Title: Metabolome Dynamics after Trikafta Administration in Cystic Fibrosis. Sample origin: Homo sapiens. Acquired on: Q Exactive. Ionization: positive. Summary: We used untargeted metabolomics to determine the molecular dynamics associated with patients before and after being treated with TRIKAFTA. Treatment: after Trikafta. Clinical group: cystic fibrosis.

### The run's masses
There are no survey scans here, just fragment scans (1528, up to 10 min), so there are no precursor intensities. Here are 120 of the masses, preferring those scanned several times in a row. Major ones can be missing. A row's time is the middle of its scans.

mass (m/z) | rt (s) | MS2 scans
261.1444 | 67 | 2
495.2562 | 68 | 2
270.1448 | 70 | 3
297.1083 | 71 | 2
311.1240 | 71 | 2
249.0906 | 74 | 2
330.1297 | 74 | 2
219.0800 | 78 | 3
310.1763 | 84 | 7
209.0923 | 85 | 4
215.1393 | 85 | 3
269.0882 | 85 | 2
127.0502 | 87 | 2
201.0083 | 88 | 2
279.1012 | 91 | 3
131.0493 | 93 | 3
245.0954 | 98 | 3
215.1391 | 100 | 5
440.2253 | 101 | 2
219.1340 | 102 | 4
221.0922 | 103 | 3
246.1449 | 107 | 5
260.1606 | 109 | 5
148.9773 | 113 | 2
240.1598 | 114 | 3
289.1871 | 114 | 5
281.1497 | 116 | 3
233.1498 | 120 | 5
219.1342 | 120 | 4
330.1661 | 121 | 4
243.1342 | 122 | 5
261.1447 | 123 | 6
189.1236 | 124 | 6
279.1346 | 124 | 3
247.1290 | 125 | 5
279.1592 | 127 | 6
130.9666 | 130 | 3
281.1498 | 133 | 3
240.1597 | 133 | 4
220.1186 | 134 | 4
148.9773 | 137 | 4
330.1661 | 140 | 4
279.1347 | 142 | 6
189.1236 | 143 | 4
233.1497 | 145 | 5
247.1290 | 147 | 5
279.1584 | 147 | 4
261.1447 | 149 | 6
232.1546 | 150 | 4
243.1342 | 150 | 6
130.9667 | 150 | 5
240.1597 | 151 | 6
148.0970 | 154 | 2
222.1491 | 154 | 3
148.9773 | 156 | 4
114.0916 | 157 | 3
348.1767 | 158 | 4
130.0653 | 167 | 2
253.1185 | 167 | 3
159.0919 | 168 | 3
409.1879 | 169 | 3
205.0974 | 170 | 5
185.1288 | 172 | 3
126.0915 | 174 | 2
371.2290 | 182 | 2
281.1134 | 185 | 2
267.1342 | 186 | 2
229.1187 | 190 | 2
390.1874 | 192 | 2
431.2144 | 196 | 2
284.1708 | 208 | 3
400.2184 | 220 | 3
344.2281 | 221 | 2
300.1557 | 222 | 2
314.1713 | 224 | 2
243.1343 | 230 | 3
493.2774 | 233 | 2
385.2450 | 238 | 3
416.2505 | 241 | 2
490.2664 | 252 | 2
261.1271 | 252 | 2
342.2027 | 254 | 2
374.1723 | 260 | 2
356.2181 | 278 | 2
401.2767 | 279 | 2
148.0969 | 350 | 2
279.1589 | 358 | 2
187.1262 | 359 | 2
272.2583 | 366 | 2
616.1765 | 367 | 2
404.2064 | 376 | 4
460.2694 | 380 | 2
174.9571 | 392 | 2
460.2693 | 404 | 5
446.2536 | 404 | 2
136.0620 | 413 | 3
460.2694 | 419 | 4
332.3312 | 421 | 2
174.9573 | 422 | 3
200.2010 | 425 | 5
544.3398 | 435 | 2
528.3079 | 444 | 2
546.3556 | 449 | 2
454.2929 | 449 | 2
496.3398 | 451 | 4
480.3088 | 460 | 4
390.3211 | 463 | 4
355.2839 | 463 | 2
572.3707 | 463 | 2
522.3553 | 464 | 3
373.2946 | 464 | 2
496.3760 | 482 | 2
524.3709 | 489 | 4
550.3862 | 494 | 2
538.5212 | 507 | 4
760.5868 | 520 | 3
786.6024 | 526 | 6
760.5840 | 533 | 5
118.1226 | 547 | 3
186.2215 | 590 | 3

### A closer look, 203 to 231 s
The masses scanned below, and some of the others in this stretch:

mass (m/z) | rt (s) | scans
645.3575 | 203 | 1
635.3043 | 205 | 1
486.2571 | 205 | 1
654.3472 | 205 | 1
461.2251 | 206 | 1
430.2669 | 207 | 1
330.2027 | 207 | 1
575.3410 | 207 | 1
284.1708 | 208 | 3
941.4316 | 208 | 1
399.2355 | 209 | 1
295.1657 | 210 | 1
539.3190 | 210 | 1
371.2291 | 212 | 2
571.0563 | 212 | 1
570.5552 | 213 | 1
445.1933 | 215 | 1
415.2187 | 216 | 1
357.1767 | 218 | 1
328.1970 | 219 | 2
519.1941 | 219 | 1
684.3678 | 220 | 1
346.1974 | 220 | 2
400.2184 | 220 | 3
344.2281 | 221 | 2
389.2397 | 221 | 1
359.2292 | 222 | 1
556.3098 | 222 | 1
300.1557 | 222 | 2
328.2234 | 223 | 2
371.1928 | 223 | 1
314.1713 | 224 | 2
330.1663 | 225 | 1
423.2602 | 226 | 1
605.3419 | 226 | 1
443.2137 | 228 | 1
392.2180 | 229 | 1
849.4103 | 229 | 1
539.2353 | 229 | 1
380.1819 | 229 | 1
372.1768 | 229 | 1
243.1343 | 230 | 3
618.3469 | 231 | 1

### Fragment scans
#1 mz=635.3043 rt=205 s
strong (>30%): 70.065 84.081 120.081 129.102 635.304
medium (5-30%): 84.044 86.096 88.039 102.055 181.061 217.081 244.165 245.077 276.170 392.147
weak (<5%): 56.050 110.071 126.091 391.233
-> Likely formula C29H42N6O10 ([M+H]+, ion C29H43N6O10+). Likely class: Polypeptides.
Structure candidates for C29H42N6O10 [M+H]+, most likely first: NCCCCC(NC(=O)C(Cc1ccccc1)NC(=O)C(CCC(=O)O)NC(=O)C(N)CC(=O)O)C(=O)N1CCCC1C(=O)O (in silico): 0.20; not listed: 0.80
Annotated peaks: 635.304 C29H43N6O10+ (precursor); 245.077 C9H13N2O6+; 244.165 C11H22N3O3+; 217.081 C8H13N2O5+; 181.061 C8H9N2O3+; 129.102 C6H13N2O+; 126.091 C7H12NO+; 120.081 C8H10N+; 110.071 C5H8N3+; 102.055 C4H8NO2+; 88.039 C3H6NO2+; 86.096 C5H12N+; 84.081 C5H10N+; 84.044 C4H6NO+; 70.065 C4H8N+; 56.050 C3H6N+

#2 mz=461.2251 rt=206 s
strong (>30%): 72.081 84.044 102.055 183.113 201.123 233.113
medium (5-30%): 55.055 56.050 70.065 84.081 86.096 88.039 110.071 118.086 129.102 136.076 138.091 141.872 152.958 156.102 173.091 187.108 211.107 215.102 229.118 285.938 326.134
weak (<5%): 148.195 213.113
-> Likely formula C19H32N4O9 ([M+H]+, ion C19H33N4O9+). Likely class: Polypeptides.
Structure candidates for C19H32N4O9 [M+H]+, most likely first: CC(C)C(NC(=O)C(CC(=O)O)NC(=O)C(NC(=O)C(N)CCC(=O)O)C(C)C)C(=O)O (in silico): 0.17; not listed: 0.83
Annotated peaks: 326.134 C14H20N3O6+; 233.113 C9H17N2O5+; 229.118 C10H17N2O4+; 215.102 C9H15N2O4+; 211.107 C10H15N2O3+; 201.123 C9H17N2O3+; 187.108 C8H15N2O3+; 183.113 C9H15N2O2+; 173.091 C7H13N2O3+; 156.102 C8H14NO2+; 138.091 C8H12NO+; 136.076 C8H10NO+; 129.102 C6H13N2O+; 118.086 C5H12NO2+; 110.071 C5H8N3+; 102.055 C4H8NO2+; 88.039 C3H6NO2+; 86.096 C5H12N+; 84.081 C5H10N+; 84.044 C4H6NO+; 72.081 C4H10N+; 70.065 C4H8N+; 56.050 C3H6N+; 55.055 C4H7+

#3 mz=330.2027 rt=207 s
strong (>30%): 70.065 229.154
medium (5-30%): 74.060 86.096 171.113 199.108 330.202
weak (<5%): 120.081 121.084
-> Likely formula C15H27N3O5 ([M+H]+, ion C15H28N3O5+).
Structure candidates for C15H27N3O5 [M+H]+, most likely first: Thr-Pro-Ile, CCC(C)C(NC(=O)C1CCCN1C(=O)C(N)C(C)O)C(=O)O: 0.50; Thr-Pro-Leu, CC(C)CC(NC(=O)C1CCCN1C(=O)C(N)C(C)O)C(=O)O: 0.09; not listed: 0.41
Annotated peaks: 330.202 C15H28N3O5+ (precursor); 229.154 C11H21N2O3+; 199.108 C9H15N2O3+; 171.113 C8H15N2O2+; 120.081 C8H10N+; 86.096 C5H12N+; 74.060 C3H8NO+; 70.065 C4H8N+

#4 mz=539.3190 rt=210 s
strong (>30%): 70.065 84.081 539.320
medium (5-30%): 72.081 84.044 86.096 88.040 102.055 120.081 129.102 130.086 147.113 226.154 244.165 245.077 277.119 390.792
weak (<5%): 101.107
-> Small ions: 147.113 C6H15N2O2+, 120.081 C8H10N+, 102.055 C4H8NO2+, 88.040 C3H6NO2+, 86.096 C5H12N+, 84.081 C5H10N+, 84.044 C4H6NO+, 72.081 C4H10N+, 70.065 C4H8N+. Ranked ion formulas (unconfirmed): C25H43N6O7+ 0.26. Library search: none.

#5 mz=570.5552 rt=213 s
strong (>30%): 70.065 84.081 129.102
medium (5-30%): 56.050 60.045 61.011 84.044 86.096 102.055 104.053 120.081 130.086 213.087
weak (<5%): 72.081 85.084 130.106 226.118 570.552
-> Small ions: 130.086 C6H12NO2+, 129.102 C6H13N2O+, 120.081 C8H10N+, 102.055 C4H8NO2+, 86.096 C5H12N+, 84.081 C5H10N+, 84.044 C4H6NO+, 70.065 C4H8N+, 60.045 C2H6NO+, 56.050 C3H6N+. No confident formula. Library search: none.

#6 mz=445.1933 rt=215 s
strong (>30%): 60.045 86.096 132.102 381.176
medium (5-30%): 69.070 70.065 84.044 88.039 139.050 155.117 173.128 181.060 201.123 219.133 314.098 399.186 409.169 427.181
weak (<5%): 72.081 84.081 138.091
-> Likely formula C18H28N4O9 ([M+H]+, ion C18H29N4O9+). Likely class: Polypeptides.
Structure candidates for C18H28N4O9 [M+H]+, most likely first: CCC(C)C(NC(=O)C(CO)NC(=O)C(CC(=O)O)NC(=O)C1CCC(=O)N1)C(=O)O (in silico): 0.16; not listed: 0.84
Annotated peaks: 427.181 C18H27N4O8+ (loss of H2O); 399.186 C17H27N4O7+ (loss of CH2O2); 381.176 C17H25N4O6+ (loss of CH2O2 + H2O); 314.098 C12H16N3O7+; 219.133 C9H19N2O4+; 201.123 C9H17N2O3+; 181.060 C8H9N2O3+; 173.128 C8H17N2O2+; 155.117 C8H15N2O+; 139.050 C6H7N2O2+; 138.091 C8H12NO+; 132.102 C6H14NO2+; 88.039 C3H6NO2+; 86.096 C5H12N+; 84.081 C5H10N+; 84.044 C4H6NO+; 72.081 C4H10N+; 70.065 C4H8N+; 69.070 C5H9+; 60.045 C2H6NO+

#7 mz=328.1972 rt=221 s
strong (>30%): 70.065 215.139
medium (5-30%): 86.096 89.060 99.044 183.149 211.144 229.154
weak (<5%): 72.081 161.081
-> Composition C13H30NO8+; not identified further.
Annotated peaks: 161.081 C7H13O4+; 99.044 C5H7O2+; 89.060 C4H9O2+

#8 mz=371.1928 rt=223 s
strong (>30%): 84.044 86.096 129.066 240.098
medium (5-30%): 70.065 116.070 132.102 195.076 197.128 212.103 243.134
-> Likely formula C16H26N4O6 ([M+H]+, ion C16H27N4O6+).
Structure candidates for C16H26N4O6 [M+H]+, most likely first: CC(C)CC(NC(=O)C(CCC(N)=O)NC(=O)C1CCC(=O)N1)C(=O)O (in silico): 0.09; CCC(C)C(NC(=O)C(CCC(N)=O)NC(=O)C1CCC(=O)N1)C(=O)O (in silico): 0.03; not listed: 0.88
Annotated peaks: 243.134 C11H19N2O4+; 240.098 C10H14N3O4+; 212.103 C9H14N3O3+; 197.128 C10H17N2O2+; 195.076 C9H11N2O3+; 132.102 C6H14NO2+; 129.066 C5H9N2O2+; 116.070 C5H10NO2+; 86.096 C5H12N+; 84.044 C4H6NO+; 70.065 C4H8N+

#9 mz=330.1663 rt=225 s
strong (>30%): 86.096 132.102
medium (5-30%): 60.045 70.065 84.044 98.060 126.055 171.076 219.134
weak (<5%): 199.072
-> Likely formula C14H23N3O6 ([M+H]+, ion C14H24N3O6+). Likely class: Carboxylic acids and derivatives.
Structure candidates for C14H23N3O6 [M+H]+, most likely first: CC(C)CC(NC(=O)C(CO)NC(=O)C1CCC(=O)N1)C(=O)O (in silico): 0.07; CCC(C)C(NC(=O)C(CO)NC(=O)C1CCC(=O)N1)C(=O)O (in silico): 0.07; not listed: 0.86
Annotated peaks: 219.134 C9H19N2O4+; 199.072 C8H11N2O4+; 171.076 C7H11N2O3+; 132.102 C6H14NO2+; 126.055 C6H8NO2+; 98.060 C5H8NO+; 86.096 C5H12N+; 84.044 C4H6NO+; 70.065 C4H8N+; 60.045 C2H6NO+

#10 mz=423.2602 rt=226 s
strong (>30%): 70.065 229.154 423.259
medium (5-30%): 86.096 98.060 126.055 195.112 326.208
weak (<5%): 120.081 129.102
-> Likely formula C21H34N4O5 ([M+H]+, ion C21H35N4O5+). Likely class: Polypeptides.
Structure candidates for C21H34N4O5 [M+H]+, most likely first: CC(C)CC(NC(=O)C1CCCN1C(=O)C1CCCN1C(=O)C1CCCN1)C(=O)O (in silico): 0.09; CCC(C)C(NC(=O)C1CCCN1C(=O)C1CCCN1C(=O)C1CCCN1)C(=O)O (in silico): 0.09; not listed: 0.82
Annotated peaks: 423.259 C21H35N4O5+ (precursor); 326.208 C16H28N3O4+ (loss of C5H7NO); 229.154 C11H21N2O3+; 195.112 C10H15N2O2+; 129.102 C6H13N2O+; 126.055 C6H8NO2+; 120.081 C8H10N+; 98.060 C5H8NO+; 86.096 C5H12N+; 70.065 C4H8N+

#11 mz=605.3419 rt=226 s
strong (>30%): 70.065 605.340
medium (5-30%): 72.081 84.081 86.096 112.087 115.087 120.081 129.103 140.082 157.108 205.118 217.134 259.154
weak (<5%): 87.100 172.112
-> Composition C28H45N8O7+; not identified further. Likely class: Polypeptides.
Annotated peaks: 605.340 C28H45N8O7+ (precursor); 217.134 C13H17N2O+; 205.118 C8H17N2O4+; 172.112 C12H14N+; 157.108 C6H13N4O+; 140.082 C6H10N3O+; 129.103 C6H13N2O+; 120.081 C8H10N+; 115.087 C5H11N2O+; 112.087 C5H10N3+; 86.096 C5H12N+; 84.081 C5H10N+; 72.081 C4H10N+; 70.065 C4H8N+

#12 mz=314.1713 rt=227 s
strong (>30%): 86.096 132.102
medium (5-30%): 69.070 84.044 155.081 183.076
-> Likely formula C14H23N3O5 ([M+H]+, ion C14H24N3O5+).
Structure candidates for C14H23N3O5 [M+H]+, most likely first: CCC(C)C(NC(=O)C(C)NC(=O)C1CCC(=O)N1)C(=O)O (in silico): 0.08; CC(C)CC(NC(=O)C(C)NC(=O)C1CCC(=O)N1)C(=O)O (in silico): 0.03; not listed: 0.89
Annotated peaks: 183.076 C8H11N2O3+; 155.081 C7H11N2O2+; 132.102 C6H14NO2+; 86.096 C5H12N+; 84.044 C4H6NO+; 69.070 C5H9+

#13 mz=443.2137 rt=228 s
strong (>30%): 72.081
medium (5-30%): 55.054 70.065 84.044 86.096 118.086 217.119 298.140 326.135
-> Likely formula C19H30N4O8 ([M+H]+, ion C19H31N4O8+).
Structure candidates for C19H30N4O8 [M+H]+, most likely first: CC(C)C(NC(=O)C(NC(=O)C(CC(=O)O)NC(=O)C1CCC(=O)N1)C(C)C)C(=O)O (in silico): 0.12; not listed: 0.88
Annotated peaks: 326.135 C14H20N3O6+; 298.140 C13H20N3O5+; 217.119 C9H17N2O4+; 118.086 C5H12NO2+; 86.096 C5H12N+; 84.044 C4H6NO+; 72.081 C4H10N+; 70.065 C4H8N+; 55.054 C4H7+

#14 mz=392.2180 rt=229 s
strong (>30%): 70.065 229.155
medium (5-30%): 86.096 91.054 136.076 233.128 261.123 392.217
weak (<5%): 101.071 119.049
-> [M+H]+ of C20H29N3O5; a weak lead is Tyr-Pro-Ile, CCC(C)C(NC(=O)C1CCCN1C(=O)C(N)Cc1ccc(O)cc1)C(=O)O or something close to it.
Structure candidates for C20H29N3O5 [M+H]+, most likely first: Tyr-Pro-Ile, CCC(C)C(NC(=O)C1CCCN1C(=O)C(N)Cc1ccc(O)cc1)C(=O)O: 0.19; Tyr-Pro-Leu, CC(C)CC(NC(=O)C1CCCN1C(=O)C(N)Cc1ccc(O)cc1)C(=O)O: 0.18; not listed: 0.63
Annotated peaks: 392.217 C20H30N3O5+ (precursor); 261.123 C14H17N2O3+; 233.128 C13H17N2O2+; 229.155 C11H21N2O3+; 136.076 C8H10NO+; 119.049 C8H7O+; 101.071 C4H9N2O+; 91.054 C7H7+; 86.096 C5H12N+; 70.065 C4H8N+

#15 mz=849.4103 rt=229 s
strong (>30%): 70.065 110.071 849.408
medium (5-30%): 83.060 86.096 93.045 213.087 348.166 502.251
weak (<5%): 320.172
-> Likely formula C37H56N10O13 ([M+H]+, ion C37H57N10O13+). Likely class: Polypeptides.
Annotated peaks: 849.408 C37H57N10O13+ (precursor); 320.172 C15H22N5O3+; 213.087 C9H13N2O4+; 110.071 C5H8N3+; 93.045 C5H5N2+; 86.096 C5H12N+; 83.060 C4H7N2+; 70.065 C4H8N+

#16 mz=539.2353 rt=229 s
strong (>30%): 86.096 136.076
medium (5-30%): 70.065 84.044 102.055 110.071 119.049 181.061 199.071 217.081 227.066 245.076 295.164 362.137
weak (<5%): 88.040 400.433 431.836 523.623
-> Likely formula C24H34N4O10 ([M+H]+, ion C24H35N4O10+). Likely class: Polypeptides.
Annotated peaks: 295.164 C15H23N2O4+; 245.076 C9H13N2O6+; 227.066 C9H11N2O5+; 217.081 C8H13N2O5+; 199.071 C8H11N2O4+; 181.061 C8H9N2O3+; 136.076 C8H10NO+; 119.049 C8H7O+; 110.071 C5H8N3+; 102.055 C4H8NO2+; 88.040 C3H6NO2+; 86.096 C5H12N+; 84.044 C4H6NO+; 70.065 C4H8N+

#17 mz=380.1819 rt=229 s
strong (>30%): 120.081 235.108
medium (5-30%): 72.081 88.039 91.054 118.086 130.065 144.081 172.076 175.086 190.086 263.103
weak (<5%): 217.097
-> [M+H]+ of C18H25N3O6; a weak lead is Asp-Phe-Val, CC(C)C(NC(=O)C(Cc1ccccc1)NC(=O)C(N)CC(=O)O)C(=O)O or something close to it. Likely class: Polypeptides.
Annotated peaks: 263.103 C13H15N2O4+; 235.108 C12H15N2O3+; 217.097 C12H13N2O2+; 190.086 C11H12NO2+; 175.086 C10H11N2O+; 172.076 C11H10NO+; 144.081 C10H10N+; 130.065 C9H8N+; 120.081 C8H10N+; 118.086 C5H12NO2+; 91.054 C7H7+; 88.039 C3H6NO2+; 72.081 C4H10N+

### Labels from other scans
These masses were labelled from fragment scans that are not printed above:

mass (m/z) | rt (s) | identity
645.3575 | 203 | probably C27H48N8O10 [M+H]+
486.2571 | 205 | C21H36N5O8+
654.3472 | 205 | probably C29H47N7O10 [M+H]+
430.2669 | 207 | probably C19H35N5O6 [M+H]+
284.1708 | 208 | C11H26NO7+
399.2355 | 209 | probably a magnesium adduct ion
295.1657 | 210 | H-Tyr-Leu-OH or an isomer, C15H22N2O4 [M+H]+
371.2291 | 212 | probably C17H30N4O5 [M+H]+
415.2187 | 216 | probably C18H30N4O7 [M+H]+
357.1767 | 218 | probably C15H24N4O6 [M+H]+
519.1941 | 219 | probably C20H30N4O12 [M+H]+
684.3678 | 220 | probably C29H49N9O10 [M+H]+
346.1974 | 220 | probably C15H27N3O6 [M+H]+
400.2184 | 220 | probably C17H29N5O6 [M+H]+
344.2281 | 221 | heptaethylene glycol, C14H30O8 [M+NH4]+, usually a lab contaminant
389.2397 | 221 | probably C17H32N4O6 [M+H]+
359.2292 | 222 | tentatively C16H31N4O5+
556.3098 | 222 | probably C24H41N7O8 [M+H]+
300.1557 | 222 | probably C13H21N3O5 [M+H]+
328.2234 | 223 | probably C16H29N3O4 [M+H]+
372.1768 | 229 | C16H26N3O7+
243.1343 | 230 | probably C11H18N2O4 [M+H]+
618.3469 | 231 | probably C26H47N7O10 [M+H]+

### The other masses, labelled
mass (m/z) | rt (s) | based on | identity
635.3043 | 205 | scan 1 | probably C29H42N6O10 [M+H]+
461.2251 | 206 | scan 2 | probably C19H32N4O9 [M+H]+
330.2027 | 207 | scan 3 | probably C15H27N3O5 [M+H]+
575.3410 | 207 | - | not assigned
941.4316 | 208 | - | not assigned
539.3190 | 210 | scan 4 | not assigned
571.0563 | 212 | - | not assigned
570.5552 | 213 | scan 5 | not assigned
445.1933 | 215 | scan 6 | probably C18H28N4O9 [M+H]+
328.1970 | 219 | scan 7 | C13H30NO8+
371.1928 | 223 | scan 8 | probably C16H26N4O6 [M+H]+
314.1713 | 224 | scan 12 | probably C14H23N3O5 [M+H]+
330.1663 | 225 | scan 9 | probably C14H23N3O6 [M+H]+
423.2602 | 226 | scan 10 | probably C21H34N4O5 [M+H]+
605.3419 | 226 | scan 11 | C28H45N8O7+
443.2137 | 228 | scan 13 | probably C19H30N4O8 [M+H]+
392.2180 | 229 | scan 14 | tentatively Tyr-Pro-Ile or an isomer, C20H29N3O5 [M+H]+
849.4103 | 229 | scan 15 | probably C37H56N10O13 [M+H]+
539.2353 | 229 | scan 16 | probably C24H34N4O10 [M+H]+
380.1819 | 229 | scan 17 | tentatively Asp-Phe-Val or an isomer, C18H25N3O6 [M+H]+